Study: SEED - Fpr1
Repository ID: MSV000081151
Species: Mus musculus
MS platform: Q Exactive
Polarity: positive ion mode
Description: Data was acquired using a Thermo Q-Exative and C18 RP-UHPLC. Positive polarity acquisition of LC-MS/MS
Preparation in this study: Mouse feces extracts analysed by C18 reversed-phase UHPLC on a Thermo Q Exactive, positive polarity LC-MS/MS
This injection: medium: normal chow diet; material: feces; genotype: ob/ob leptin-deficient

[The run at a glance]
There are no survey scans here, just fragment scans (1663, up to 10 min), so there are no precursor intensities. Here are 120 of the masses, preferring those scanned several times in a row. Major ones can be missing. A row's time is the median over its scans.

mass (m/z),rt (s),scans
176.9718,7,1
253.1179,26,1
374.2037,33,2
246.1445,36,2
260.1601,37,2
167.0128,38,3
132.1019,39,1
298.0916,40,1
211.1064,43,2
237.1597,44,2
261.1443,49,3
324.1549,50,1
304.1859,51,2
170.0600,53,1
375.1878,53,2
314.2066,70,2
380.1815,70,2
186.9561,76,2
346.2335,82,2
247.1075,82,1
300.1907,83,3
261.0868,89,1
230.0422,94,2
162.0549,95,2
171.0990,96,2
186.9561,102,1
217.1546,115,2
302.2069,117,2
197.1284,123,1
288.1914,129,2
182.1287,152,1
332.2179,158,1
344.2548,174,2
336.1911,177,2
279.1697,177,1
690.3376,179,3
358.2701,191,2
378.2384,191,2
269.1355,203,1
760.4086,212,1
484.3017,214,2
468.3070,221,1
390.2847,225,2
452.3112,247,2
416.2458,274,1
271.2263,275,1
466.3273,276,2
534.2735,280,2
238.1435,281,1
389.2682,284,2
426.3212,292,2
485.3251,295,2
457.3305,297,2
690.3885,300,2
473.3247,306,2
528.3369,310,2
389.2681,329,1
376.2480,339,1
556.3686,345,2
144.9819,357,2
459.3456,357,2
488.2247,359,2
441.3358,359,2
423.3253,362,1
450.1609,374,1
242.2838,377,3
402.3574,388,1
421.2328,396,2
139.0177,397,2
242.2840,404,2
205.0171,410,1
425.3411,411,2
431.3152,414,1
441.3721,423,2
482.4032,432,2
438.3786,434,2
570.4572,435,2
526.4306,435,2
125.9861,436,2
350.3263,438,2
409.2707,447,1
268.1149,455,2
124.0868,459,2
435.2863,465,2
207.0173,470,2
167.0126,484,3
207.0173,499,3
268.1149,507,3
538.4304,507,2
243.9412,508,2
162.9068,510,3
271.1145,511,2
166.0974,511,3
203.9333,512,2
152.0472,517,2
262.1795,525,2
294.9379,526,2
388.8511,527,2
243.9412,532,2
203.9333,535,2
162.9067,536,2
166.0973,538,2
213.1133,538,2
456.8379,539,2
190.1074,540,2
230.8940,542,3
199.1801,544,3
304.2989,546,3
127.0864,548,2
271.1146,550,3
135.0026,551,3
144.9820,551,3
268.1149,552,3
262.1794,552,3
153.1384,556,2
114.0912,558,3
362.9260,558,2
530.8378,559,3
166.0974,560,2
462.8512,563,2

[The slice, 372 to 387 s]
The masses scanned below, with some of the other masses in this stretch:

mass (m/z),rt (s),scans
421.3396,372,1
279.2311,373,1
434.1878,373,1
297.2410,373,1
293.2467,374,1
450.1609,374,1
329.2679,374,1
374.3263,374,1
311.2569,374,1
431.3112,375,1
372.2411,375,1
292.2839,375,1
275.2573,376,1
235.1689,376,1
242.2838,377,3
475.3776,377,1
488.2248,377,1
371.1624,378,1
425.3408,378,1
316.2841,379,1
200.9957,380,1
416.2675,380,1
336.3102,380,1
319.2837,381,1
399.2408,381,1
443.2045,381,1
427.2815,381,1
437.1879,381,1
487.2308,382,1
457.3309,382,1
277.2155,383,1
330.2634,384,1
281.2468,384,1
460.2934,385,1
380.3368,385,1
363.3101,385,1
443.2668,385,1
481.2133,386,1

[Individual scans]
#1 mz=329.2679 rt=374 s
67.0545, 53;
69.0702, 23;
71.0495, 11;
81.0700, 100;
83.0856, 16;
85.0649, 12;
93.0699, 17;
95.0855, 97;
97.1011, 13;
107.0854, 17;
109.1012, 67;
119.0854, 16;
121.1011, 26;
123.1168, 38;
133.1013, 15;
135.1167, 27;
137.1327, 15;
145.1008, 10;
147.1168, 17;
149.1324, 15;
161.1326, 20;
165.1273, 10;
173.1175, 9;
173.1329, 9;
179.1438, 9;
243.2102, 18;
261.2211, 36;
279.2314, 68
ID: C19H37O4+; most likely C19H36O4 as [M+H]+. No structure assigned.
Annotated peaks:
m/z 279.2314 C18H31O2+
m/z 261.2211 C18H29O+
m/z 243.2102 C18H27+
m/z 179.1438 C12H19O+
m/z 173.1329 C13H17+
m/z 173.1175 C9H17O3+
m/z 165.1273 C11H17O+
m/z 161.1326 C12H17+
m/z 149.1324 C11H17+
m/z 147.1168 C11H15+
m/z 145.1008 C11H13+
m/z 137.1327 C10H17+
m/z 135.1167 C10H15+
m/z 133.1013 C10H13+
m/z 123.1168 C9H15+
m/z 121.1011 C9H13+
m/z 119.0854 C9H11+
m/z 109.1012 C8H13+
m/z 107.0854 C8H11+
m/z 97.1011 C7H13+
m/z 95.0855 C7H11+
m/z 93.0699 C7H9+
m/z 85.0649 C5H9O+
m/z 83.0856 C6H11+
m/z 81.0700 C6H9+
m/z 71.0495 C4H7O+
m/z 69.0702 C5H9+
m/z 67.0545 C5H7+

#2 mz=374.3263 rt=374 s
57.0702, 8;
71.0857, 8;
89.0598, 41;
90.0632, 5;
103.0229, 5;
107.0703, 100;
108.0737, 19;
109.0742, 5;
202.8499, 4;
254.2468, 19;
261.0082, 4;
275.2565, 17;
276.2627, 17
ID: The ion is C21H44NO4+.
Annotated peaks:
m/z 254.2468 C16H32NO+
m/z 107.0703 C4H11O3+
m/z 71.0857 C5H11+
m/z 57.0702 C4H9+

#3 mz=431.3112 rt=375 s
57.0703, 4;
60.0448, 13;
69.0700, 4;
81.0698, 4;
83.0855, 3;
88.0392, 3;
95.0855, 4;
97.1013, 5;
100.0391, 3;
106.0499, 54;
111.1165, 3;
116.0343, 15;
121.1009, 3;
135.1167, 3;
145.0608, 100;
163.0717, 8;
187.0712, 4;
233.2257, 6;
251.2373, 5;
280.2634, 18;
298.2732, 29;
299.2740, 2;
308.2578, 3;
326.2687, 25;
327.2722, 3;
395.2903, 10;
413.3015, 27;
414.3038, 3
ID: C22H43N2O6+; most likely C22H42N2O6 as [M+H]+. No structure assigned. Likely class: Carboxylic acids and derivatives.
Annotated peaks:
m/z 413.3015 C22H41N2O5+
m/z 395.2903 C22H39N2O4+
m/z 326.2687 C19H36NO3+
m/z 298.2732 C18H36NO2+
m/z 280.2634 C18H34NO+
m/z 251.2373 C17H31O+
m/z 233.2257 C17H29+
m/z 163.0717 C5H11N2O4+
m/z 145.0608 C5H9N2O3+
m/z 116.0343 C4H6NO3+
m/z 106.0499 C3H8NO3+
m/z 97.1013 C7H13+
m/z 60.0448 C2H6NO+

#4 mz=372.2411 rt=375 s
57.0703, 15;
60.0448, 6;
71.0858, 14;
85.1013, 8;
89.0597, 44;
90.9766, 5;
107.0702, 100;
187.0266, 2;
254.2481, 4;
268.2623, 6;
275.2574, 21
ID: Likely 2-(2-dodecoxyethoxy)ethyl hydrogen sulfate, CCCCCCCCCCCCOCCOCCOS(=O)(=O)O or a close isomer (C16H34O6S, [M+NH4]+). Likely class: Organic sulfuric acids and derivatives.
Annotated peaks:
m/z 275.2574 C16H35O3+
m/z 107.0702 C4H11O3+
m/z 89.0597 C4H9O2+
m/z 85.1013 C6H13+
m/z 71.0858 C5H11+
m/z 57.0703 C4H9+

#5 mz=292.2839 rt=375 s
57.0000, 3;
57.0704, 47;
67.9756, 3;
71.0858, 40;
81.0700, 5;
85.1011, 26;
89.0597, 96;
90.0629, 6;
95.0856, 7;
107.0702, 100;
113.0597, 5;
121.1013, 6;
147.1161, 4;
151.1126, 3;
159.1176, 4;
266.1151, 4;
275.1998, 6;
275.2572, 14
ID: [M+NH4]+ of C16H34O3; a weak lead is 2-(2-dodecoxyethoxy)ethanol, CCCCCCCCCCCCOCCOCCO or something close to it. Likely class: Organooxygen compounds.
Annotated peaks:
m/z 275.2572 C16H35O3+
m/z 121.1013 C9H13+
m/z 107.0702 C4H11O3+
m/z 95.0856 C7H11+
m/z 85.1011 C6H13+
m/z 81.0700 C6H9+
m/z 71.0858 C5H11+
m/z 57.0704 C4H9+

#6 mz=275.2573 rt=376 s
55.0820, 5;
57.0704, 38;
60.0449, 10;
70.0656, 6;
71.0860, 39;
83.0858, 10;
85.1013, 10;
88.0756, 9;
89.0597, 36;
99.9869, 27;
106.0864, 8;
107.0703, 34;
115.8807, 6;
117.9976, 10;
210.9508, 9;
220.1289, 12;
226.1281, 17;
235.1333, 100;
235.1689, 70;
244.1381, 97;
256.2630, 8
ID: Comes out with scan 5, and together they fit one molecule, C16H34O3, as [M+NH4]+ there and [M+H]+ here. That would make the ion C16H35O3+.

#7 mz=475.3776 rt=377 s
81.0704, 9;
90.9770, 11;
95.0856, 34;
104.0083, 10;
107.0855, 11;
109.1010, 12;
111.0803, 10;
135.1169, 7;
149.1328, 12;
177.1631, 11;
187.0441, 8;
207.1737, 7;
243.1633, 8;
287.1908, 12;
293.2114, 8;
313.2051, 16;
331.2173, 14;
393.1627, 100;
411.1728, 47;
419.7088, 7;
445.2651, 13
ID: Tentative composition C30H51O4+. Some main peaks are unassigned, so the spectrum may be mixed.

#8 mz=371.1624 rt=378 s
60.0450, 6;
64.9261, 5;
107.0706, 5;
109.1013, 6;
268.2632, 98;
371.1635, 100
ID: Low-mass fragments fit 109.1013 C8H13+, 107.0706 C4H11O3+, 60.0450 C2H6NO+. No confident formula. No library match.

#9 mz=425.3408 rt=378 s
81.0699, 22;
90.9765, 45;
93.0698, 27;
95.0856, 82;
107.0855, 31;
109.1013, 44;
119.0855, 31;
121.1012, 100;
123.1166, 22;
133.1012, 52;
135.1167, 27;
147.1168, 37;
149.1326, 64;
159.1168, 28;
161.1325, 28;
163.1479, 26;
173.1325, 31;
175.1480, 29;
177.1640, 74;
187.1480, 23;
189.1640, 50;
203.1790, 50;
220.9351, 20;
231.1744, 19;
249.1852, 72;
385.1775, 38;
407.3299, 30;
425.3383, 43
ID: The ion is C29H45O2+.
Annotated peaks:
m/z 425.3383 precursor
m/z 407.3299 C29H43O+
m/z 249.1852 C16H25O2+
m/z 231.1744 C16H23O+
m/z 203.1790 C15H23+
m/z 189.1640 C14H21+
m/z 187.1480 C14H19+
m/z 177.1640 C13H21+
m/z 175.1480 C13H19+
m/z 173.1325 C13H17+
m/z 163.1479 C12H19+
m/z 161.1325 C12H17+
m/z 159.1168 C12H15+
m/z 149.1326 C11H17+
m/z 147.1168 C11H15+
m/z 135.1167 C10H15+
m/z 133.1012 C10H13+
m/z 123.1166 C9H15+
m/z 121.1012 C9H13+
m/z 119.0855 C9H11+
m/z 109.1013 C8H13+
m/z 107.0855 C8H11+
m/z 95.0856 C7H11+
m/z 93.0698 C7H9+
m/z 81.0699 C6H9+

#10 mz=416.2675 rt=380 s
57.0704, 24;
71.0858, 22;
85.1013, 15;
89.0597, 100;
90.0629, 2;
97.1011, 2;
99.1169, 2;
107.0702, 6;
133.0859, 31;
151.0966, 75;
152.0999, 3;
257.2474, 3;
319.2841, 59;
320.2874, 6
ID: [M+NH4]+ of C18H38O7S; a weak lead is 2-[2-(2-dodecoxyethoxy)ethoxy]ethyl hydrogen sulfate, CCCCCCCCCCCCOCCOCCOCCOS(=O)(=O)O or something close to it. Likely class: Organic sulfuric acids and derivatives.
Annotated peaks:
m/z 319.2841 C18H39O4+
m/z 151.0966 C6H15O4+
m/z 133.0859 C6H13O3+
m/z 107.0702 C4H11O3+
m/z 89.0597 C4H9O2+
m/z 85.1013 C6H13+
m/z 71.0858 C5H11+
m/z 57.0704 C4H9+

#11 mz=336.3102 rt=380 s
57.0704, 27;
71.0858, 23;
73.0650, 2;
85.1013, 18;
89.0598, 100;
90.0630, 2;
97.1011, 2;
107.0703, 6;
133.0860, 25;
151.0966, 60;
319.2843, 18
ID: Likely Triethylene Glycol Monododecyl Ether, CCCCCCCCCCCCOCCOCCOCCO or a close isomer (C18H38O4, [M+NH4]+). Likely class: Organooxygen compounds.
Annotated peaks:
m/z 319.2843 C18H39O4+
m/z 151.0966 C6H15O4+
m/z 107.0703 C4H11O3+
m/z 85.1013 C6H13+
m/z 71.0858 C5H11+
m/z 57.0704 C4H9+

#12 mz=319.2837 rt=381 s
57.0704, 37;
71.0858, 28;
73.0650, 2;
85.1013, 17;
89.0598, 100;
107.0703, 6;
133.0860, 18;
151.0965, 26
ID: Appears at about the same time as scan 11, and the two masses fit one molecule, C18H38O4, as [M+NH4]+ there and [M+H]+ here. [M+H]+, C18H38O4, O(CCCCCCCCCCCC)CCOCCOCCO, Triethylene Glycol Monododecyl Ether [level 2] Branching and double-bond position are not determined by this spectrum.
Annotated peaks:
m/z 151.0965 C6H15O4+
m/z 107.0703 C4H11O3+
m/z 85.1013 C6H13+
m/z 73.0650 C4H9O+
m/z 71.0858 C5H11+
m/z 57.0704 C4H9+

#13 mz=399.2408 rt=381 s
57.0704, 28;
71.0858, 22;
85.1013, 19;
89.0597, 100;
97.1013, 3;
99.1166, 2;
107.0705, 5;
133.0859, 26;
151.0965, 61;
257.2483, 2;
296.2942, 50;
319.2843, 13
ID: Appears at about the same time as scan 10, and the two masses fit one molecule, C18H38O7S, as [M+NH4]+ there and [M+H]+ here. So this ion is probably C18H39O7S+.
Chance of each structure for C18H38O7S [M+H]+:
48% 2-[2-(2-dodecoxyethoxy)ethoxy]ethyl hydrogen sulfate, CCCCCCCCCCCCOCCOCCOCCOS(=O)(=O)O
52% other
Annotated peaks:
m/z 319.2843 C18H39O4+
m/z 151.0965 C6H15O4+
m/z 133.0859 C6H13O3+
m/z 107.0705 C4H11O3+
m/z 89.0597 C4H9O2+
m/z 85.1013 C6H13+
m/z 71.0858 C5H11+
m/z 57.0704 C4H9+

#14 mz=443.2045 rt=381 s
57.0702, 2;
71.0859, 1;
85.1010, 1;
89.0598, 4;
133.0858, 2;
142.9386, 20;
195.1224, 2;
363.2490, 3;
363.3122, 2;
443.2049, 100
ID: Elutes with scan 10, and together they fit one molecule, C18H38O7S, as [M+NH4]+ there and [M+2Na-H]+ here. Going by this scan only: Mass differences fit SO3 to 363.2490. Low-mass fragments fit 89.0598 C4H9O2+, 57.0702 C4H9+. No confident formula. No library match.

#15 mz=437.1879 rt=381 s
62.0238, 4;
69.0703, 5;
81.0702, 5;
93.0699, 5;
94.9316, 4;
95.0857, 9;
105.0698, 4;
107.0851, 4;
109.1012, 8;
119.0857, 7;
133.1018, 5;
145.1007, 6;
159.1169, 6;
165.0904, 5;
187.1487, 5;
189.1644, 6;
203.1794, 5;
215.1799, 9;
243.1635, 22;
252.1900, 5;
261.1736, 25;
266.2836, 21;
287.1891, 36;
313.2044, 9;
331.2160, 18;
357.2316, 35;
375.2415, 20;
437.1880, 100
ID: Mass differences fit SO3 to 357.2316. Low-mass fragments fit 159.1169 C12H15+, 145.1007 C11H13+, 133.1018 C10H13+, 119.0857 C9H11+, 109.1012 C8H13+, 107.0851 C8H11+, 105.0698 C8H9+, 95.0857 C7H11+, 93.0699 C7H9+, 81.0702 C6H9+, 69.0703 C5H9+. No confident formula. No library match.

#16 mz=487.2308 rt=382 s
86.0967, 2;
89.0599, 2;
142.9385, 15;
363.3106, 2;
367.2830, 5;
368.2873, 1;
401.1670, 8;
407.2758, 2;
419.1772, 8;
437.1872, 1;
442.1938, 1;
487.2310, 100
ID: Mass differences fit SO3 to 407.2758. Low-mass fragments fit 89.0599 C4H9O2+, 86.0967 C5H12N+. No confident formula. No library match.

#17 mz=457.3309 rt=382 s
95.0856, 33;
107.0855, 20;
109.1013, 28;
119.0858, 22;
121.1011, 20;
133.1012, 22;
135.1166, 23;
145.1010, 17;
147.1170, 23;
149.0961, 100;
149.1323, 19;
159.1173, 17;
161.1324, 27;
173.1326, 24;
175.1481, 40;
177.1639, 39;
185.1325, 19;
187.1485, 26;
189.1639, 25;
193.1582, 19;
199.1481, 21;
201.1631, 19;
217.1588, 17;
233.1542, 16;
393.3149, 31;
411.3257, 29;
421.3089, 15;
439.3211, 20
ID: Level 3: related to the [M+H]+ ion of Betulonic acid, C=C(C)C1CCC2(C(=O)O)CCC3(C)C(CCC4C5(C)CCC(=O)C(C)(C)C5CCC43C)C12, with +O -CH2 (+1.9793 Da). Ion C29H45O4+, neutral C29H44O4. The formula is firmer than the structure.
Annotated peaks:
m/z 439.3211 C29H43O3+
m/z 411.3257 C28H43O2+
m/z 393.3149 C28H41O+
m/z 233.1542 C15H21O2+
m/z 217.1588 C15H21O+
m/z 201.1631 C15H21+
m/z 193.1582 C13H21O+
m/z 189.1639 C14H21+
m/z 187.1485 C14H19+
m/z 185.1325 C14H17+
m/z 177.1639 C13H21+
m/z 175.1481 C13H19+
m/z 173.1326 C13H17+
m/z 161.1324 C12H17+
m/z 159.1173 C12H15+
m/z 149.1323 C11H17+
m/z 149.0961 C10H13O+
m/z 147.1170 C11H15+
m/z 145.1010 C11H13+
m/z 135.1166 C10H15+
m/z 133.1012 C10H13+
m/z 121.1011 C9H13+
m/z 119.0858 C9H11+
m/z 109.1013 C8H13+
m/z 107.0855 C8H11+
m/z 95.0856 C7H11+

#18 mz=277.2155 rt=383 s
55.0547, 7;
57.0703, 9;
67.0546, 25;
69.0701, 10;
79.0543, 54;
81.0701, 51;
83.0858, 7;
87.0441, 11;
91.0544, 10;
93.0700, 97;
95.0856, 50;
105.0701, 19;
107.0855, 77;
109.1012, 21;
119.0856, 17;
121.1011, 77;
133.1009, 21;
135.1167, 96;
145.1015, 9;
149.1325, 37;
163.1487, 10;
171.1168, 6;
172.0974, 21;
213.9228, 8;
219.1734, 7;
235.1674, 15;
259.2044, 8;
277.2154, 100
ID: C18H30O3, seen as [M+H-H2O]+: FA 18:3;O. The places of the oxygens and of any double bond are not determined. Compound class: fatty acid.
Annotated peaks:
m/z 277.2154 precursor
m/z 163.1487 C12H19+
m/z 149.1325 C11H17+
m/z 145.1015 C11H13+
m/z 135.1167 C10H15+
m/z 133.1009 C10H13+
m/z 121.1011 C9H13+
m/z 119.0856 C9H11+
m/z 109.1012 C8H13+
m/z 107.0855 C8H11+
m/z 105.0701 C8H9+
m/z 95.0856 C7H11+
m/z 93.0700 C7H9+
m/z 91.0544 C7H7+
m/z 83.0858 C6H11+
m/z 81.0701 C6H9+
m/z 79.0543 C6H7+
m/z 69.0701 C5H9+
m/z 67.0546 C5H7+
m/z 57.0703 C4H9+
m/z 55.0547 C4H7+

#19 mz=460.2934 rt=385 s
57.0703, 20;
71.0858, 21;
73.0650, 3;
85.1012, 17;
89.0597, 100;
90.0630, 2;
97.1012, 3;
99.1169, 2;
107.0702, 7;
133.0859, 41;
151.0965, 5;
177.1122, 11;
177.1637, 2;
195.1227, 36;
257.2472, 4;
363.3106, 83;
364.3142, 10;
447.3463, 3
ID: [M+NH4]+ of C20H42O8S; a weak lead is CCCCCCCCCCCCOCCOCCOCCOCCOS(=O)(=O)O or something close to it. Likely class: Organic sulfuric acids and derivatives.
Annotated peaks:
m/z 363.3106 C20H43O5+
m/z 195.1227 C8H19O5+
m/z 177.1122 C8H17O4+
m/z 151.0965 C6H15O4+
m/z 133.0859 C6H13O3+
m/z 107.0702 C4H11O3+
m/z 89.0597 C4H9O2+
m/z 85.1012 C6H13+
m/z 71.0858 C5H11+
m/z 57.0703 C4H9+

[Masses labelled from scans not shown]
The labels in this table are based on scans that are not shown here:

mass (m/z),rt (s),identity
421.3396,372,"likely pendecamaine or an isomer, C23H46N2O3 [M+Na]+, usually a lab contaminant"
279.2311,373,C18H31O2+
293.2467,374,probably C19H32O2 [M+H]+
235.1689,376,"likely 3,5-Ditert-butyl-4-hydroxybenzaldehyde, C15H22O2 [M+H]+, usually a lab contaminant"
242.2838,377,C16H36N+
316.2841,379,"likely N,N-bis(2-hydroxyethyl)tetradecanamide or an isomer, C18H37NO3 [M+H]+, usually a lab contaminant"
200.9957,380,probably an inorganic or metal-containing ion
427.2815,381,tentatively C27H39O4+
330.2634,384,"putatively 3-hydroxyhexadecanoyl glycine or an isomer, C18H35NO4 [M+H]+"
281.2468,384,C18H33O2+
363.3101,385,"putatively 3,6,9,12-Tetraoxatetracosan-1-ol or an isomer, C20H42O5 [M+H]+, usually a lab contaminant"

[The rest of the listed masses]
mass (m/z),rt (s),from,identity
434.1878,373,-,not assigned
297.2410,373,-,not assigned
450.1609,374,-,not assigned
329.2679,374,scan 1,probably C19H36O4 [M+H]+
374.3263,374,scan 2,C21H44NO4+
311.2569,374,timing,probably [M+H-H2O]+ of the molecule that gives 329.2679 (C19H36O4)
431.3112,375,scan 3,probably C22H42N2O6 [M+H]+
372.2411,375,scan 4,"likely 2-(2-dodecoxyethoxy)ethyl hydrogen sulfate or an isomer, C16H34O6S [M+NH4]+, usually a lab contaminant"
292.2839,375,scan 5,"tentatively 2-(2-dodecoxyethoxy)ethanol or an isomer, C16H34O3 [M+NH4]+, usually a lab contaminant"
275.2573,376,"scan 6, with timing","probably [M+H]+ of the molecule that gives 292.2839 (tentatively 2-(2-dodecoxyethoxy)ethanol or an isomer), usually a lab contaminant"
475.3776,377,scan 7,tentatively C30H51O4+ (the spectrum may be mixed)
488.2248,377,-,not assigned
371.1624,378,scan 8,not assigned
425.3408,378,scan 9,C29H45O2+
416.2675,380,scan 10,"tentatively 2-[2-(2-dodecoxyethoxy)ethoxy]ethyl hydrogen sulfate or an isomer, C18H38O7S [M+NH4]+, usually a lab contaminant"
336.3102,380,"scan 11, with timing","probably [M+NH4]+ of the molecule that gives 319.2837 (putatively Triethylene Glycol Monododecyl Ether or an isomer), usually a lab contaminant"
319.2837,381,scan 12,"putatively Triethylene Glycol Monododecyl Ether or an isomer, C18H38O4 [M+H]+, usually a lab contaminant"
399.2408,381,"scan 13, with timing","probably [M+H]+ of the molecule that gives 416.2675 (C18H38O7S), usually a lab contaminant"
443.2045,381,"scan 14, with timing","probably [M+2Na-H]+ of the molecule that gives 416.2675 (C18H38O7S), usually a lab contaminant"
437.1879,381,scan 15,not assigned
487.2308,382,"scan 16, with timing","probably [M+2Na-H]+ of the molecule that gives 460.2934 (tentatively CCCCCCCCCCCCOCCOCCOCCOCCOS(=O)(=O)O or an isomer), usually a lab contaminant"
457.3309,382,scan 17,probably C29H44O4 [M+H]+
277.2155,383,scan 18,"putatively FA 18:3;O, C18H30O3 [M+H-H2O]+"
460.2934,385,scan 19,"tentatively CCCCCCCCCCCCOCCOCCOCCOCCOS(=O)(=O)O or an isomer, C20H42O8S [M+NH4]+, usually a lab contaminant"
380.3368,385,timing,"probably [M+NH4]+ of the molecule that gives 363.3101 (putatively 3,6,9,12-Tetraoxatetracosan-1-ol or an isomer), usually a lab contaminant"
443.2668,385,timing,"probably [M+H]+ of the molecule that gives 460.2934 (tentatively CCCCCCCCCCCCOCCOCCOCCOCCOS(=O)(=O)O or an isomer), usually a lab contaminant"
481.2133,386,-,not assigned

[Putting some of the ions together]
- At 374 s, 2 masses probably come from one molecule, C19H36O4: 329.2679 [M+H]+ and 311.2569 [M+H-H2O]+.
- At 375 s, 2 masses probably come from one molecule, tentatively 2-(2-dodecoxyethoxy)ethanol or an isomer (C16H34O3), usually a lab contaminant: 292.2839 [M+NH4]+ and 275.2573 [M+H]+.
- At 380 s, 3 masses probably come from one molecule, tentatively 2-[2-(2-dodecoxyethoxy)ethoxy]ethyl hydrogen sulfate or an isomer (C18H38O7S), usually a lab contaminant: 416.2675 [M+NH4]+, 399.2408 [M+H]+ and 443.2045 [M+2Na-H]+.
- At 381 s, 2 masses probably come from one molecule, putatively Triethylene Glycol Monododecyl Ether or an isomer (C18H38O4), usually a lab contaminant: 319.2837 [M+H]+ and 336.3102 [M+NH4]+.
- At 385 s, 3 masses probably come from one molecule, tentatively CCCCCCCCCCCCOCCOCCOCCOCCOS(=O)(=O)O or an isomer (C20H42O8S), usually a lab contaminant: 460.2934 [M+NH4]+, 443.2668 [M+H]+ and 487.2308 [M+2Na-H]+.
- At 385 s, 2 masses probably come from one molecule, putatively 3,6,9,12-Tetraoxatetracosan-1-ol or an isomer (C20H42O5), usually a lab contaminant: 363.3101 [M+H]+ and 380.3368 [M+NH4]+.